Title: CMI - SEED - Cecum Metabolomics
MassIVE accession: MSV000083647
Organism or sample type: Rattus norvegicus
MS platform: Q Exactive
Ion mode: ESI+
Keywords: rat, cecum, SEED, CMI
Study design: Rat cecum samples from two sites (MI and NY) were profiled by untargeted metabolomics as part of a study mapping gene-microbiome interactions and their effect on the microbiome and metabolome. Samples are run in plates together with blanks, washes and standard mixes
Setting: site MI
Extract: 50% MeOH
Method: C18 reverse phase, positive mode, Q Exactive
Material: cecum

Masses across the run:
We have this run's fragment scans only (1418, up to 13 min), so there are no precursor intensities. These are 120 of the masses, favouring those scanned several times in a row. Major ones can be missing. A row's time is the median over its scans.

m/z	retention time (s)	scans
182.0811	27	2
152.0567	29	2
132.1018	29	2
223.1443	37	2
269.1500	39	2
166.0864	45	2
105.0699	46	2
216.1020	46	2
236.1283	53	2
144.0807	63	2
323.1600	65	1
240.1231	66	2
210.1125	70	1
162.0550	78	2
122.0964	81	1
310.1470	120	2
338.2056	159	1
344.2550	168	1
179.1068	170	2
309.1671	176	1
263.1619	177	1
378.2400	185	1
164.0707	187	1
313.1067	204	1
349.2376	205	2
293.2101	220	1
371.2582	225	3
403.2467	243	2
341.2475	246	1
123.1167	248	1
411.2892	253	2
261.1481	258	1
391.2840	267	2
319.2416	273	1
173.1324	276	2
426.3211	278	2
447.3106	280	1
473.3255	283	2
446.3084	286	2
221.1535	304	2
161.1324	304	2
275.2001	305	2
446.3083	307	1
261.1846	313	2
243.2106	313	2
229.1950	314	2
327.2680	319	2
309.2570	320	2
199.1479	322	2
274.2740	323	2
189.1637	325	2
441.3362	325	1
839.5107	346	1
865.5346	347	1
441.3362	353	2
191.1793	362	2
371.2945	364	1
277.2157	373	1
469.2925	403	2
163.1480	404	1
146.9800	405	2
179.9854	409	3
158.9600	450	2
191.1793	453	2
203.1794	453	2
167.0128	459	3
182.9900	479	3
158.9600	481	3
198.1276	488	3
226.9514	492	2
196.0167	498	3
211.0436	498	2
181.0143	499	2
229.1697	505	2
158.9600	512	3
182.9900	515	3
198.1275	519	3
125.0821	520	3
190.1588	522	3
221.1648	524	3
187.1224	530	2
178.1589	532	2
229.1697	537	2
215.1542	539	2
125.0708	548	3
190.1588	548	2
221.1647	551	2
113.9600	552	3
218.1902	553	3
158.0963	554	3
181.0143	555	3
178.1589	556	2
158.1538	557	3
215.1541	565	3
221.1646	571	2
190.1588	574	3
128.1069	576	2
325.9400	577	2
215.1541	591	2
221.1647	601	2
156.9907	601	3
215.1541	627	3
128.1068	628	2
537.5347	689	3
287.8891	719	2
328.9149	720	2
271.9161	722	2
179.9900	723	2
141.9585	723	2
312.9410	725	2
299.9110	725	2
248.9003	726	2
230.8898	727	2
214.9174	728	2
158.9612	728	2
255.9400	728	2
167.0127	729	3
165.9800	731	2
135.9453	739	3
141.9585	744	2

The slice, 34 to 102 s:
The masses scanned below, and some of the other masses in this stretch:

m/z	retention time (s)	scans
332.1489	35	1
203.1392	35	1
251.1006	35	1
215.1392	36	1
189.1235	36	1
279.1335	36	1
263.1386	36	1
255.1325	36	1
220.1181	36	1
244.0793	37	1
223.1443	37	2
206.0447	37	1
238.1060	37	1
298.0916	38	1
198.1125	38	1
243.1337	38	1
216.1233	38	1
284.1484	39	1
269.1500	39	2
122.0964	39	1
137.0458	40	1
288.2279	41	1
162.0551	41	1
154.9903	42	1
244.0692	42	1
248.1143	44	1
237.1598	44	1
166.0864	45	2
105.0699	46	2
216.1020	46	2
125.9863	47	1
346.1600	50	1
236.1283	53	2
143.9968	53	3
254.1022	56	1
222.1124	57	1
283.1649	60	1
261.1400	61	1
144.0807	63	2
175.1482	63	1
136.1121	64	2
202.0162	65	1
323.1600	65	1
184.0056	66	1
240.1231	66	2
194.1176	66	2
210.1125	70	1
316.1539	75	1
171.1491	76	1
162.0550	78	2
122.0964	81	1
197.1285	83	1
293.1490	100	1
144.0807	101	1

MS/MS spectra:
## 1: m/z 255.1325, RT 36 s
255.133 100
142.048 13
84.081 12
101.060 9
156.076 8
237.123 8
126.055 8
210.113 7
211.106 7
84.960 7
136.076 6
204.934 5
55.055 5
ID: Best ion formula, uncertain: C12H19N2O4+. A better scan would help confirm this.
Peak formulas, by exact mass: 255.133 = C12H19N2O4+ precursor; 237.123 = C12H17N2O3+ loss of H2O; 210.113 = C11H16NO3+ loss of CH3NO; 136.076 = C8H10NO+ loss of C4H9NO3; 126.055 = C6H8NO2+ loss of C6H11NO2; 101.060 = C5H9O2+ loss of C7H10N2O2; 84.081 = C5H10N+ loss of C7H9NO4; 55.055 = C4H7+
Ranked candidates for C12H18N2O4 [M+H]+: Pyridosine, Cc1cc(=O)c(O)cn1CCCCC(N)C(=O)O, p=0.08; 6-amino-2-[di(prop-2-enoyl)amino]hexanoic acid, C=CC(=O)N(C(=O)C=C)C(CCCCN)C(=O)O, p=0.05; 3,6-bis(3-oxobutyl)piperazine-2,5-dione, CC(=O)CCC1NC(=O)C(CCC(C)=O)NC1=O, p=0.04; Furosine, NC(CCCCNCC(=O)c1ccco1)C(=O)O, p=0.03; something else, p=0.80

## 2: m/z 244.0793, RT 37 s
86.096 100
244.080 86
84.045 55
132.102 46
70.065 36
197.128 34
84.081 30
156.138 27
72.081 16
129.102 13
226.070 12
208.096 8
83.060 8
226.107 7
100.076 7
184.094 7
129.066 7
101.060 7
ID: Ion C8H15NNaO6+, likely [M+Na]+ of C8H15NO6; structure open. A better scan would help confirm this.
Peak formulas, by exact mass: 244.080 = C8H15NNaO6+ precursor; 226.070 = C8H13NNaO5+ loss of H2O; 132.102 = C6H14NO2+ loss of C2HNaO4; 101.060 = C5H9O2+ loss of C3H6NNaO4; 100.076 = C5H10NO+ loss of C3H5NaO5; 86.096 = C5H12N+ loss of C3H3NaO6; 84.081 = C5H10N+ loss of C3H5NaO6; 84.045 = C4H6NO+ loss of C4H9NaO5; 72.081 = C4H10N+ loss of C4H5NaO6; 70.065 = C4H8N+ loss of C4H7NaO6
Ranked candidates for C8H15NO6 [M+Na]+: N-acetylglucosamine, CC(=O)NC1C(O)OC(CO)C(O)C1O, p=0.25; N-Acetyl-D-Mannosamine, CC(=O)NC(C=O)C(O)C(O)C(O)CO, p=0.13; something else, p=0.62

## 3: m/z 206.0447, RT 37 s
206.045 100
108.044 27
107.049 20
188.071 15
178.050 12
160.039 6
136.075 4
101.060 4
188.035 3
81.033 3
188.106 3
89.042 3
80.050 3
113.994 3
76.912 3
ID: Best ion formula, uncertain: C10H8NO4+.
Peak formulas, by exact mass: 206.045 = C10H8NO4+ precursor; 188.035 = C10H6NO3+ loss of H2O; 178.050 = C9H8NO3+ loss of CO; 160.039 = C9H6NO2+ loss of CH2O2; 113.994 = C4H2O4+•; 108.044 = C6H6NO+ loss of C4H2O3; 107.049 = C7H7O+ loss of C3HNO3; 81.033 = C5H5O+ loss of C5H3NO3
Ranked candidates for C10H7NO4 [M+H]+: xanthurenic acid, O=C(O)c1cc(O)c2cccc(O)c2n1, p=0.40; something else, p=0.60

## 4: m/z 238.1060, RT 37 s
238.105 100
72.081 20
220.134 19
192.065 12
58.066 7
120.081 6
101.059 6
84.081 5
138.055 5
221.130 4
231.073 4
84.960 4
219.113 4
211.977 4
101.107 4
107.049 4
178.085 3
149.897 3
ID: Mass differences fit C2H6O to 192.065, C2H4O2 to 178.085. Small ions: 138.055 C7H8NO2+, 120.081 C8H10N+, 107.049 C7H7O+, 101.107 C5H13N2+, 101.059 C5H9O2+, 84.081 C5H10N+, 72.081 C4H10N+, 58.066 C3H8N+. Possible markers: 120.081 (phenylalanine immonium), 84.081 (lysine or pipecolate immonium). Formula: undetermined. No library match.

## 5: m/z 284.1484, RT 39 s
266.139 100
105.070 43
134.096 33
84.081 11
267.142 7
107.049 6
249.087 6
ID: Ion C14H22NO5+, likely [M+H]+ of C14H21NO5; structure open.
Peak formulas, by exact mass: 266.139 = C14H20NO4+ loss of H2O; 134.096 = C9H12N+ loss of C5H10O5; 107.049 = C7H7O+ loss of C7H15NO4; 105.070 = C8H9+ loss of C6H13NO5; 84.081 = C5H10N+
Ranked candidates for C14H21NO5 [M+H]+: 3,4,5,6-tetrahydroxy-2-(2-phenylethylamino)hexanal, O=CC(NCCc1ccccc1)C(O)C(O)C(O)CO, p=0.14; OCC1OC(O)(CNCCc2ccccc2)C(O)C1O (in silico), p=0.05; OC1COC(O)(CNCCc2ccccc2)C(O)C1O (in silico), p=0.05; OCC1(O)OC(CNCCc2ccccc2)C(O)C1O, p=0.03; something else, p=0.73

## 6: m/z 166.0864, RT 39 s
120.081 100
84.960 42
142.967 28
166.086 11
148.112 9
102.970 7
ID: [M+H]+ of C9H11NO2, probably Phenylalanine, NC(Cc1ccccc1)C(=O)O.
Peak formulas, by exact mass: 166.086 = C9H12NO2+ precursor; 120.081 = C8H10N+ phenylalanine immonium
Ranked candidates for C9H11NO2 [M+H]+: Phenylalanine, NC(Cc1ccccc1)C(=O)O, p=0.84; something else, p=0.16

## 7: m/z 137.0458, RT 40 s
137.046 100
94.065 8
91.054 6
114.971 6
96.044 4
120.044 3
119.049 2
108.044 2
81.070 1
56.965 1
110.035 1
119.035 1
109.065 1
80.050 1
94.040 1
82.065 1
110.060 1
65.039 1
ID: Composition C5H5N4O+; not identified further.

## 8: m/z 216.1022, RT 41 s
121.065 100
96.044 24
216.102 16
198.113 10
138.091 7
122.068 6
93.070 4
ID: Ion C13H14NO2+, likely [M+H]+ of C13H13NO2; structure open.
Peak formulas, by exact mass: 216.102 = C13H14NO2+ precursor; 121.065 = C8H9O+ loss of C5H5NO; 96.044 = C5H6NO+ loss of C8H8O; 93.070 = C7H9+ loss of C6H5NO2

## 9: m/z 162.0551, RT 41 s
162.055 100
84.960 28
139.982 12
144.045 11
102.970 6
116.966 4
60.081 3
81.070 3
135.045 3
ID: Composition C9H8NO2+; not identified further.

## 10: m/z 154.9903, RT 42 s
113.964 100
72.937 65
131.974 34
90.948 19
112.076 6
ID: Reads as inorganic or metal-containing ion.

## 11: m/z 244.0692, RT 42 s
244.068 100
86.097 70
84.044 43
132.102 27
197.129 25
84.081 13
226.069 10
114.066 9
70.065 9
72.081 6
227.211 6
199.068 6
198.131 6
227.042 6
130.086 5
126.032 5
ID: Best ion formula, uncertain: C10H11N3NaO3+. This ion alone may not settle the call.

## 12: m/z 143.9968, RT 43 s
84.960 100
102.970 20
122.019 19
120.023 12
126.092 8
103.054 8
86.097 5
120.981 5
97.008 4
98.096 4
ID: Reads as inorganic or metal-containing ion.

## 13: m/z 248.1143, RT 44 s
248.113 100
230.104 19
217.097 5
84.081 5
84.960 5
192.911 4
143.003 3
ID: Ion C11H14N5O2+, likely [M+H]+ of C11H13N5O2; structure open. A better scan would help confirm this.
Peak formulas, by exact mass: 248.113 = C11H14N5O2+ precursor; 230.104 = C11H12N5O+ loss of H2O; 217.097 = C10H11N5O+•; 84.081 = C5H10N+ loss of C6H4N4O2

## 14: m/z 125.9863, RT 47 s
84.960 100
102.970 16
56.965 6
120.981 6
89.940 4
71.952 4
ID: Likely calcium adduct ion: CaC3H4NO2+.

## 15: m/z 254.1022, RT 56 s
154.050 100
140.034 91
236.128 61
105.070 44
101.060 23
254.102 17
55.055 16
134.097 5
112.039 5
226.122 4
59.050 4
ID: Ion C12H16NO5+, likely [M+H]+ of C12H15NO5; structure open.
Peak formulas, by exact mass: 254.102 = C12H16NO5+ precursor; 154.050 = C7H8NO3+ loss of C5H8O2; 140.034 = C6H6NO3+ loss of C6H10O2; 134.097 = C9H12N+ loss of C3H4O5; 112.039 = C5H6NO2+ loss of C7H10O3; 105.070 = C8H9+ loss of C4H7NO5; 101.060 = C5H9O2+ loss of C7H7NO3; 59.050 = C3H7O+ loss of C9H9NO4; 55.055 = C4H7+ loss of C8H9NO5

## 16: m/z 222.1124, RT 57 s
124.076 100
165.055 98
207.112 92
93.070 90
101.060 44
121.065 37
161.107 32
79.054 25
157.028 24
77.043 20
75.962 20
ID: Ion C12H16NO3+, likely [M+H]+ of C12H15NO3; structure open.
Peak formulas, by exact mass: 165.055 = C9H9O3+ loss of C3H7N; 124.076 = C7H10NO+ loss of C5H6O2; 121.065 = C8H9O+ loss of C4H7NO2; 101.060 = C5H9O2+ loss of C7H7NO; 93.070 = C7H9+ loss of C5H7NO3; 79.054 = C6H7+ loss of C6H9NO3
Ranked candidates for C12H15NO3 [M+H]+: hydrocotarnine, COc1c2c(cc3c1OCO3)CCN(C)C2, p=0.47; something else, p=0.53

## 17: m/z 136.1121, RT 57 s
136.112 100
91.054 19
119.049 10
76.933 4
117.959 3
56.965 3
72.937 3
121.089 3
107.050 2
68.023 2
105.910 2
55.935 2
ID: Composition C9H14N+; not identified further. A better scan would help confirm this.

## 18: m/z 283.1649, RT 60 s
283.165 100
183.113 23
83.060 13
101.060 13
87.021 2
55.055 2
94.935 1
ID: Best ion formula, uncertain: C14H23N2O4+.
Peak formulas, by exact mass: 283.165 = C14H23N2O4+ precursor; 183.113 = C9H15N2O2+ loss of C5H8O2; 101.060 = C5H9O2+ loss of C9H14N2O2; 83.060 = C4H7N2+; 55.055 = C4H7+
Ranked candidates for C14H23N2O4 [M]+: Cc1n(CCCCC(=O)O)cc[n+]1CCCCC(=O)O (in silico), p=0.16; something else, p=0.84

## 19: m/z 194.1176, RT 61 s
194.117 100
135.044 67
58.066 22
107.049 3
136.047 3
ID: [M]+ of C11H16NO2; best candidate, uncertain: (4-carboxyphenyl)methyl-trimethylazanium, C[N+](C)(C)Cc1ccc(C(=O)O)cc1.
Peak formulas, by exact mass: 194.117 = C11H16NO2+ precursor; 135.044 = C8H7O2+ loss of C3H9N; 107.049 = C7H7O+ loss of C4H9NO; 58.066 = C3H8N+ loss of C8H8O2
Ranked candidates for C11H16NO2 [M]+: (4-carboxyphenyl)methyl-trimethylazanium, C[N+](C)(C)Cc1ccc(C(=O)O)cc1, p=0.58; (3-carboxyphenyl)methyl-trimethylazanium, C[N+](C)(C)Cc1cccc(C(=O)O)c1, p=0.06; something else, p=0.36

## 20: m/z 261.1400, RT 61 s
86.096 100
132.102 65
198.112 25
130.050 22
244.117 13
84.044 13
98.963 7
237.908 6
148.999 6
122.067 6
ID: Small ions: 132.102 C6H14NO2+, 86.096 C5H12N+. Possible markers: 86.096 (leucine or isoleucine immonium). Formula: undetermined. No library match.

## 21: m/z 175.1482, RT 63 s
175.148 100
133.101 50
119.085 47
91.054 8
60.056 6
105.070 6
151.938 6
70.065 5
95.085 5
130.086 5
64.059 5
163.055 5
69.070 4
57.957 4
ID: Mass differences fit C3H6 to 133.101, C4H8 to 119.085. Small ions: 133.101 C10H13+, 119.085 C9H11+, 105.070 C8H9+, 95.085 C7H11+, 91.054 C7H7+, 69.070 C5H9+. Possible markers: 91.054 (benzyl or tropylium). Formula: undetermined. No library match.

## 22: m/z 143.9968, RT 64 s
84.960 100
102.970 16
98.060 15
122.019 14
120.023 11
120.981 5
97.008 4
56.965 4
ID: Reads as inorganic or metal-containing ion.

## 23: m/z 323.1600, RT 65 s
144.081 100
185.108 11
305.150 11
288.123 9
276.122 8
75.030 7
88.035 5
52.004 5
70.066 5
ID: Ion C16H23N2O5+, likely [M+H]+ of C16H22N2O5; structure open.
Peak formulas, by exact mass: 305.150 = C16H21N2O4+ loss of H2O; 288.123 = C16H18NO4+ loss of H2O + NH3; 276.122 = C15H18NO4+ loss of CH5NO; 185.108 = C12H13N2+ loss of C4H10O5; 144.081 = C10H10N+ loss of C6H13NO5; 70.066 = C4H8N+
Ranked candidates for C16H22N2O5 [M+H]+: OCC1OC(O)C(NCCc2c[nH]c3ccccc23)C(O)C1O (in silico), p=0.07; NCCc1cn(C2OC(CO)C(O)C(O)C2O)c2ccccc12, p=0.06; OCC1OC(NCCc2c[nH]c3ccccc23)C(O)C(O)C1O (in silico), p=0.03; something else, p=0.84

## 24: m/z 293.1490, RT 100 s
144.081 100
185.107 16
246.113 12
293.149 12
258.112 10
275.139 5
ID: Ion C15H21N2O4+, likely [M+H]+ of C15H20N2O4; structure open.
Peak formulas, by exact mass: 293.149 = C15H21N2O4+ precursor; 275.139 = C15H19N2O3+ loss of H2O; 258.112 = C15H16NO3+ loss of H2O + NH3; 246.113 = C14H16NO3+ loss of CH5NO; 185.107 = C12H13N2+ loss of C3H8O4; 144.081 = C10H10N+ loss of C5H11NO4
Ranked candidates for C15H20N2O4 [M+H]+: 2-[2-(1H-indol-3-yl)ethylamino]oxane-3,4,5-triol, OC1COC(NCCc2c[nH]c3ccccc23)C(O)C1O, p=0.08; OCC(O)C(O)C(O)C1NCCc2c1[nH]c1ccccc21 (in silico), p=0.08; something else, p=0.84

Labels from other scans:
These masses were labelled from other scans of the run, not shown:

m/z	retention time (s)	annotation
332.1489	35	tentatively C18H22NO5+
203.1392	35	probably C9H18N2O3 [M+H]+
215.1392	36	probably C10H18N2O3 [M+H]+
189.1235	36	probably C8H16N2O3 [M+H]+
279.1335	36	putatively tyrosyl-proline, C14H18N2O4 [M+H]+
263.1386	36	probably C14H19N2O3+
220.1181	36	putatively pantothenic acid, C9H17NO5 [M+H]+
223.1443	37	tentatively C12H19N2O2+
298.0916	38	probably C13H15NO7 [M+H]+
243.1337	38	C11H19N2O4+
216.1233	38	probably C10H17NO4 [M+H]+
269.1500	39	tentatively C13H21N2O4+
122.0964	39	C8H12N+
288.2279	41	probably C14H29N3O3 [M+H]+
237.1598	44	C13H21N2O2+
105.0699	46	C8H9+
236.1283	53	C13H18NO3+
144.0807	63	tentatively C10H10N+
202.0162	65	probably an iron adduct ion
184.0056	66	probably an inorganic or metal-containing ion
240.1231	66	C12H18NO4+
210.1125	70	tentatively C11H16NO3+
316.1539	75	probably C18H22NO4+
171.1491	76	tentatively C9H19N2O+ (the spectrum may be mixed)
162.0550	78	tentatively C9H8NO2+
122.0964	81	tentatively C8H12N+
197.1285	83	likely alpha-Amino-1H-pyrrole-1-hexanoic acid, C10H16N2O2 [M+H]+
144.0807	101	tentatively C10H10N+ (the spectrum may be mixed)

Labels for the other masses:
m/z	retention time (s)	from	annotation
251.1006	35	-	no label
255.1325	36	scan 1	tentatively C12H19N2O4+
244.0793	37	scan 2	probably C8H15NO6 [M+Na]+
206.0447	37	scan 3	tentatively C10H8NO4+
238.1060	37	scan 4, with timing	probably [M+Na]+ of the molecule that gives 216.1233 (C10H17NO4)
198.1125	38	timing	probably [M+H-H2O]+ of the molecule that gives 216.1233 (C10H17NO4)
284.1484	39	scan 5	probably C14H21NO5 [M+H]+
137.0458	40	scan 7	probably C5H5N4O+
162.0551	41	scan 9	probably C9H8NO2+
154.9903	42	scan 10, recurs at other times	probably an inorganic or metal-containing ion (perhaps background, or a peak's tail)
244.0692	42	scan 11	tentatively C10H11N3NaO3+
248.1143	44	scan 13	probably C11H13N5O2 [M+H]+
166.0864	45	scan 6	likely Phenylalanine, C9H11NO2 [M+H]+
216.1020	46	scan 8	probably C13H13NO2 [M+H]+
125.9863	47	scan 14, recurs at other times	probably a calcium adduct ion (perhaps background, or a peak's tail)
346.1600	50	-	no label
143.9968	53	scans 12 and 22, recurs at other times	probably an inorganic or metal-containing ion (perhaps background, or a peak's tail)
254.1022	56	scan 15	probably C12H15NO5 [M+H]+
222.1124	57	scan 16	probably C12H15NO3 [M+H]+
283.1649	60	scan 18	tentatively C14H23N2O4+
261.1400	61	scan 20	no label
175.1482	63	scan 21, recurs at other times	no label (perhaps background, or a peak's tail)
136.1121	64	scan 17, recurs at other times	probably C9H14N+ (perhaps background, or a peak's tail)
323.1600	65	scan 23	probably C16H22N2O5 [M+H]+
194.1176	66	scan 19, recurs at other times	tentatively (4-carboxyphenyl)methyl-trimethylazanium, C11H16NO2 [M]+, usually a lab contaminant (perhaps background, or a peak's tail)
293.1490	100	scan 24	probably C15H20N2O4 [M+H]+

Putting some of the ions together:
- At 38 s, 3 masses probably come from one molecule, C10H17NO4: 216.1233 [M+H]+, 238.1060 [M+Na]+ and 198.1125 [M+H-H2O]+.